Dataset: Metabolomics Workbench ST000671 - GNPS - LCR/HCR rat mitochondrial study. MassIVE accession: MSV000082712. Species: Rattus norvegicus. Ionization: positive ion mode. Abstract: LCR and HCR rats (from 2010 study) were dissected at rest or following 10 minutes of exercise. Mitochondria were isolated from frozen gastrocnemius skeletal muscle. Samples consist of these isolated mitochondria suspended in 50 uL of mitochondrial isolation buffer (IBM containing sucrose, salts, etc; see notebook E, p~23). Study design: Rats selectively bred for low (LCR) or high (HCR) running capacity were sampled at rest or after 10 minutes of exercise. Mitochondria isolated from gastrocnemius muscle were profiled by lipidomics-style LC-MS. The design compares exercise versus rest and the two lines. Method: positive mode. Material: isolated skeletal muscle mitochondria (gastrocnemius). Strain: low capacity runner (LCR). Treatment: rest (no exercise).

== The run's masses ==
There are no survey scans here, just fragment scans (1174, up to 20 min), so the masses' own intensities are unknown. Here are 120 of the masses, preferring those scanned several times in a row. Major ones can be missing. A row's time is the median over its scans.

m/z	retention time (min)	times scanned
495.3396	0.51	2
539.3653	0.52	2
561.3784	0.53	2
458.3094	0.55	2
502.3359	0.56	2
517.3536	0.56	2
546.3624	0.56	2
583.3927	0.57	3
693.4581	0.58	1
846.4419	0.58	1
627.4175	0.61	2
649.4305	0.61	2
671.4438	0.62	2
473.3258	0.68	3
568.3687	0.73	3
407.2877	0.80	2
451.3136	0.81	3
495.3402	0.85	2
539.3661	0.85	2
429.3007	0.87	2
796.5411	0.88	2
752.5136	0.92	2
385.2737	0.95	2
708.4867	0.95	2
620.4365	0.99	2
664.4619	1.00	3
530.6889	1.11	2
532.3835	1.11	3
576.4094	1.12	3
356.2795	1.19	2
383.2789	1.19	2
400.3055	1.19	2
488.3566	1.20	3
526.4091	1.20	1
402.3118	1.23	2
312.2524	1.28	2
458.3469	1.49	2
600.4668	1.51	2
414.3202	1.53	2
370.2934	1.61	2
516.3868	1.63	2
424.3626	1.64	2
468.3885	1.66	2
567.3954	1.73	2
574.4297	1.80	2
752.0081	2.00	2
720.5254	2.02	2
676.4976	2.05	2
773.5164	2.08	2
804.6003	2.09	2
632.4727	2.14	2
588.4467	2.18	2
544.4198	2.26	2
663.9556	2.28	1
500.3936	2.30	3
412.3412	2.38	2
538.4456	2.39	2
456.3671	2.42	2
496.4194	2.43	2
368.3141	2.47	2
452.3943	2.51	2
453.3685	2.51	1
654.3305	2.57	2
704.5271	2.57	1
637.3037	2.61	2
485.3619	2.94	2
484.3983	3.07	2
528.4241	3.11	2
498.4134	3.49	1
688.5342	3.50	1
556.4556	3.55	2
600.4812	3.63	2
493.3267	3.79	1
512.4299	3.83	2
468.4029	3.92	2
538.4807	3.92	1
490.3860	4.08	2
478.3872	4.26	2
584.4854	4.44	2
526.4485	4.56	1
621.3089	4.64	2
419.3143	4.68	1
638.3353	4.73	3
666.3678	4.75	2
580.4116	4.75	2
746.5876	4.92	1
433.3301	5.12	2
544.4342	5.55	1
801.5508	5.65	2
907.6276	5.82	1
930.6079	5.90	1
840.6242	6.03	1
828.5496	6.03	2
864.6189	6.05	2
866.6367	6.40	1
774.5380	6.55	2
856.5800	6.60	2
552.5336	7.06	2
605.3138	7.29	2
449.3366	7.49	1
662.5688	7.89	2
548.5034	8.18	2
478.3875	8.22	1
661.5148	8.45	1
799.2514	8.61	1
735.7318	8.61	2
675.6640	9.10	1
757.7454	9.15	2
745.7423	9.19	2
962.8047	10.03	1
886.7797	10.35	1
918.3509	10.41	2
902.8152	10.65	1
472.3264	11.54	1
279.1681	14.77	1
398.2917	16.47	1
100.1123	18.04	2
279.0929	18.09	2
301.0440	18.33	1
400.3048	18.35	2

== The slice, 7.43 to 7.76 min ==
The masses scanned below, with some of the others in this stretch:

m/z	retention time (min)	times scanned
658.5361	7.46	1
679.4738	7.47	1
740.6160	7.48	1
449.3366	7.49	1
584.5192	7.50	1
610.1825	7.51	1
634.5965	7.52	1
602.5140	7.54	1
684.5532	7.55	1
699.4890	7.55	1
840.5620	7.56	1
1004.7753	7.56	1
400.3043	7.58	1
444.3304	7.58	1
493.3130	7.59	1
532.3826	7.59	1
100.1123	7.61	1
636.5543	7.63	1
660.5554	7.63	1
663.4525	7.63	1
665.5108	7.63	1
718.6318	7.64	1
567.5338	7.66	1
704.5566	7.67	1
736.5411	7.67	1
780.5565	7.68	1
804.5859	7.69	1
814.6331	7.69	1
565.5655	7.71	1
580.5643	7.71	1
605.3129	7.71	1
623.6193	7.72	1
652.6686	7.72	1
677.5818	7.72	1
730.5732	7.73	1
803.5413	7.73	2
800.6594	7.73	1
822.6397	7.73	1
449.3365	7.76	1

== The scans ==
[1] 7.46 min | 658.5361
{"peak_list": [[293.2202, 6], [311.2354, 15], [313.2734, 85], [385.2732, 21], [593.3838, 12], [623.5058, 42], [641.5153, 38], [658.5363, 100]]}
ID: Fragments are those of a diacylglycerol. Mass fits DG 16:0_22:6, C41H68O5, as [M+NH4]+.
Peak assignments:
  m/z 313.2734 C19H37O3+
  m/z 385.2732 C25H37O3+
  m/z 623.5058 C41H67O4+ (H2O + NH3 lost)
  m/z 641.5153 C41H69O5+ (NH3 lost)
  m/z 658.5363 C41H72NO5+ (precursor)

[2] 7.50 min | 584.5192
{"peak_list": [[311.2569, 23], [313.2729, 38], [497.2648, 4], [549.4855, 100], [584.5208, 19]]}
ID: Ion C35H70NO5+, likely [M+NH4]+ of C35H66O5; structure open. Class: Glycerolipids.
Peak assignments:
  m/z 311.2569 C19H35O3+
  m/z 313.2729 C19H37O3+
  m/z 549.4855 C35H65O4+ (H2O + NH3 lost)
  m/z 584.5208 C35H70NO5+ (precursor)

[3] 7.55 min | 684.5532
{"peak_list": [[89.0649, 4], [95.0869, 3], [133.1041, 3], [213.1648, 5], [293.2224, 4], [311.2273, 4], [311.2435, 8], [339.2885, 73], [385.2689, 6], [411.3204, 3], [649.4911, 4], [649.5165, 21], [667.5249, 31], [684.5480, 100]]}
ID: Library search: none. Candidate ion formulas, none certain: C38H74N3O7+, score 0.26. Neutral losses: H2O + NH3 to 649.5165.

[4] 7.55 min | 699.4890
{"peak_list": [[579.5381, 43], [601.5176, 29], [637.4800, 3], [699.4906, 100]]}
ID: Tentative composition C37H73NaO8P+. This scan alone may not settle the call.

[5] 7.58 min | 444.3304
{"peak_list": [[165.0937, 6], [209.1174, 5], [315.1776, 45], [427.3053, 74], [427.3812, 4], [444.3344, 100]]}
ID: [M+NH4]+ of C24H42O6; best candidate, uncertain: CC(C)(C)CC(C)(C)c1ccc(OCCOCCOCCOCCOCCO)cc1. Class: Benzene and substituted derivatives. This scan alone may not settle the call.
Chance of each structure for C24H42O6 [M+NH4]+:
  CC(C)(C)CC(C)(C)c1ccc(OCCOCCOCCOCCOCCO)cc1 70%
  CCCCCC(C)(C)c1ccc(OCCOCCOCCOCCOCCO)cc1 3%
  other 27%
Peak assignments:
  m/z 209.1174 C12H17O3+
  m/z 427.3053 C24H43O6+ (NH3 lost)
  m/z 444.3344 C24H46NO6+ (precursor)

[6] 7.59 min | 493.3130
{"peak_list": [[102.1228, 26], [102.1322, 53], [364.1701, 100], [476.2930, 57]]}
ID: Tentative composition C26H46NaO7+. Another ion of the same compound would help confirm this.

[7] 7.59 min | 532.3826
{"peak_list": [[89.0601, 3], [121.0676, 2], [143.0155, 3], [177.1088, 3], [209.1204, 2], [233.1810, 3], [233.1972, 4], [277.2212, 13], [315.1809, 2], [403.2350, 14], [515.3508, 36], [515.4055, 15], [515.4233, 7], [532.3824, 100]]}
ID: Tentative composition C28H54NO8+. This scan alone may not settle the call.

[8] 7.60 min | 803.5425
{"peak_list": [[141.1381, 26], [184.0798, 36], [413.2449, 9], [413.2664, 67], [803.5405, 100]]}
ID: Tentative composition C48H76NaO8+. Class: Steroids and steroid derivatives.
Peak assignments:
  m/z 413.2449 C27H34NaO2+
  m/z 413.2664 C24H38NaO4+
  m/z 803.5405 C48H76NaO8+ (precursor)

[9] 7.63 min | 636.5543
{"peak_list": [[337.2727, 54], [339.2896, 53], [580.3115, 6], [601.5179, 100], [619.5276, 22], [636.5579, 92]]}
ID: [M+NH4]+ of DG 18:1_18:2, C39H70O5 (rule-based lipid annotation).
Peak assignments:
  m/z 337.2727 C21H37O3+
  m/z 339.2896 C21H39O3+
  m/z 601.5179 C39H69O4+ (H2O + NH3 lost)
  m/z 619.5276 C39H71O5+ (NH3 lost)
  m/z 636.5579 C39H74NO5+ (precursor)

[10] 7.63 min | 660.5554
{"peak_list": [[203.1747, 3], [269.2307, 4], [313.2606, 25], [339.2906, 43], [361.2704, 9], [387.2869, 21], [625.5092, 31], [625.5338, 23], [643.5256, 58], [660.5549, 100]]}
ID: Ion formula C41H74NO5+; adduct and structure open. This scan alone may not settle the call.

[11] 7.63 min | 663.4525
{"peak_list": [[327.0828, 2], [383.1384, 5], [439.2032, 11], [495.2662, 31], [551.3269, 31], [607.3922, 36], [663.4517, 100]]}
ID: Tris(2,4-di-tert-butylphenyl)phosphate, C42H63O4P, [M+H]+, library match (level 2). SMILES CC(C)(C)c1ccc(OP(=O)(Oc2ccc(C(C)(C)C)cc2C(C)(C)C)Oc2ccc(C(C)(C)C)cc2C(C)(C)C)c(C(C)(C)C)c1.
Peak assignments:
  m/z 439.2032 C26H32O4P+
  m/z 495.2662 C30H40O4P+
  m/z 551.3269 C34H48O4P+
  m/z 607.3922 C38H56O4P+ (C4H8 lost)
  m/z 663.4517 C42H64O4P+ (precursor)

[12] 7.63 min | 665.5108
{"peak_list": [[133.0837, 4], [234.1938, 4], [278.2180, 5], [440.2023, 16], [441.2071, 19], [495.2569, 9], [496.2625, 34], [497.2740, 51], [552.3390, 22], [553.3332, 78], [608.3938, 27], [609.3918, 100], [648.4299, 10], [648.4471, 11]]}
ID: Ion formula C41H70NaO5+; adduct and structure open. Another ion of the same compound would help confirm this.

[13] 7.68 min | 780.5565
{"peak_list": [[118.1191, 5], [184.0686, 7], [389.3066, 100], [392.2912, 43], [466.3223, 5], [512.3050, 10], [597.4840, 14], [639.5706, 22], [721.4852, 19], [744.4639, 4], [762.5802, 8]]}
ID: Ion C44H79NO8P+, likely [M+H]+ of C44H78NO8P; structure open.
Peak assignments:
  m/z 389.3066 C25H41O3+
  m/z 392.2912 C20H43NO4P+
  m/z 597.4840 C32H70O7P+
  m/z 639.5706 C43H75O3+

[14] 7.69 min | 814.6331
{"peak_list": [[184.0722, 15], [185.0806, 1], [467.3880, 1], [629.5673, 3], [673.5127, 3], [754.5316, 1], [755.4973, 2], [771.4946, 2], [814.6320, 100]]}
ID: [M+H]+ of PC 38:2, C46H88NO8P (rule-based lipid annotation).
Peak assignments:
  m/z 185.0806 C9H13O4+
  m/z 467.3880 C25H56O5P+
  m/z 629.5673 C45H73O+
  m/z 814.6320 C46H89NO8P+ (precursor)

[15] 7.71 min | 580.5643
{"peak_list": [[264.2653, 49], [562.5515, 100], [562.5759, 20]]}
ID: Ion formula C37H74NO3+; adduct and structure open. This scan alone may not settle the call.

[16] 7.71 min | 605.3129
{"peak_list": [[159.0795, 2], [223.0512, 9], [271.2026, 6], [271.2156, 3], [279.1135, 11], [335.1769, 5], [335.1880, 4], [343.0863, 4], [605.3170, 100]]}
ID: [M+H]+ of C33H50O6P2, probably Bis (2,4-di-tert-butylphenyl) pentaerythritol diphosphite, CC(C)(C)c1ccc(OP2OCC3(CO2)COP(Oc2ccc(C(C)(C)C)cc2C(C)(C)C)OC3)c(C(C)(C)C)c1. Class: Benzene and substituted derivatives.
Chance of each structure for C33H50O6P2 [M+H]+:
  Bis (2,4-di-tert-butylphenyl) pentaerythritol diphosphite, CC(C)(C)c1ccc(OP2OCC3(CO2)COP(Oc2ccc(C(C)(C)C)cc2C(C)(C)C)OC3)c(C(C)(C)C)c1 75%
  other 25%
Peak assignments:
  m/z 223.0512 C11H12O3P+
  m/z 335.1769 C19H28O3P+
  m/z 343.0863 C15H21O5P2+
  m/z 605.3170 C33H51O6P2+ (precursor)

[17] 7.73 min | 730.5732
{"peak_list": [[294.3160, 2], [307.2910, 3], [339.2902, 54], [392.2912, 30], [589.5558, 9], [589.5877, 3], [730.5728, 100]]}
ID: A weak lead: PE O-36:2, C41H80NO7P, [M+H]+.
Peak assignments:
  m/z 294.3160 C20H40N+
  m/z 339.2902 C21H39O3+
  m/z 392.2912 C20H43NO4P+
  m/z 589.5558 C39H73O3+
  m/z 730.5728 C41H81NO7P+ (precursor)

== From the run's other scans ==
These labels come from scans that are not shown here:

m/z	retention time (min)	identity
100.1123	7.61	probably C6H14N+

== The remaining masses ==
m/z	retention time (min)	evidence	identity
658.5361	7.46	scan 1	DG 16:0_22:6, C41H68O5 [M+NH4]+
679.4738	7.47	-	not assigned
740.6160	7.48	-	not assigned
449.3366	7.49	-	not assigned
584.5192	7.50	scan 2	probably C35H66O5 [M+NH4]+
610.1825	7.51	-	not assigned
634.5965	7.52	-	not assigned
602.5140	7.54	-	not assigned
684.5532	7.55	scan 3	not assigned
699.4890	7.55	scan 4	tentatively C37H73NaO8P+
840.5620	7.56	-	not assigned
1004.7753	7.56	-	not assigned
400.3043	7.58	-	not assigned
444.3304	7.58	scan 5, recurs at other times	tentatively CC(C)(C)CC(C)(C)c1ccc(OCCOCCOCCOCCOCCO)cc1, C24H42O6 [M+NH4]+, usually a lab contaminant (perhaps background, or a peak's tail)
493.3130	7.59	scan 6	tentatively C26H46NaO7+
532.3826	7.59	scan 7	tentatively C28H54NO8+
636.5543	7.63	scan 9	DG 18:1_18:2, C39H70O5 [M+NH4]+
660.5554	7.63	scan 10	probably C41H74NO5+
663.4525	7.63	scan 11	putatively Tris(2,4-di-tert-butylphenyl)phosphate, C42H63O4P [M+H]+, usually a lab contaminant
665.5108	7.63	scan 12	probably C41H70NaO5+
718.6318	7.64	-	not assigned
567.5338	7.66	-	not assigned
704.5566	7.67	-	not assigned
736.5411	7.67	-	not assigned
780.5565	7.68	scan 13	probably C44H78NO8P [M+H]+
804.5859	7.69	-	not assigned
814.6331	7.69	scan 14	PC 38:2, C46H88NO8P [M+H]+
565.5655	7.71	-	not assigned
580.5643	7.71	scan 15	probably C37H74NO3+
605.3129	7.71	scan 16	likely Bis (2,4-di-tert-butylphenyl) pentaerythritol diphosphite, C33H50O6P2 [M+H]+, usually a lab contaminant
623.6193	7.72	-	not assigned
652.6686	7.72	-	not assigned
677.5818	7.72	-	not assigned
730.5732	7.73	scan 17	tentatively PE O-36:2, C41H80NO7P [M+H]+
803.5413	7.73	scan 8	tentatively C48H76NaO8+
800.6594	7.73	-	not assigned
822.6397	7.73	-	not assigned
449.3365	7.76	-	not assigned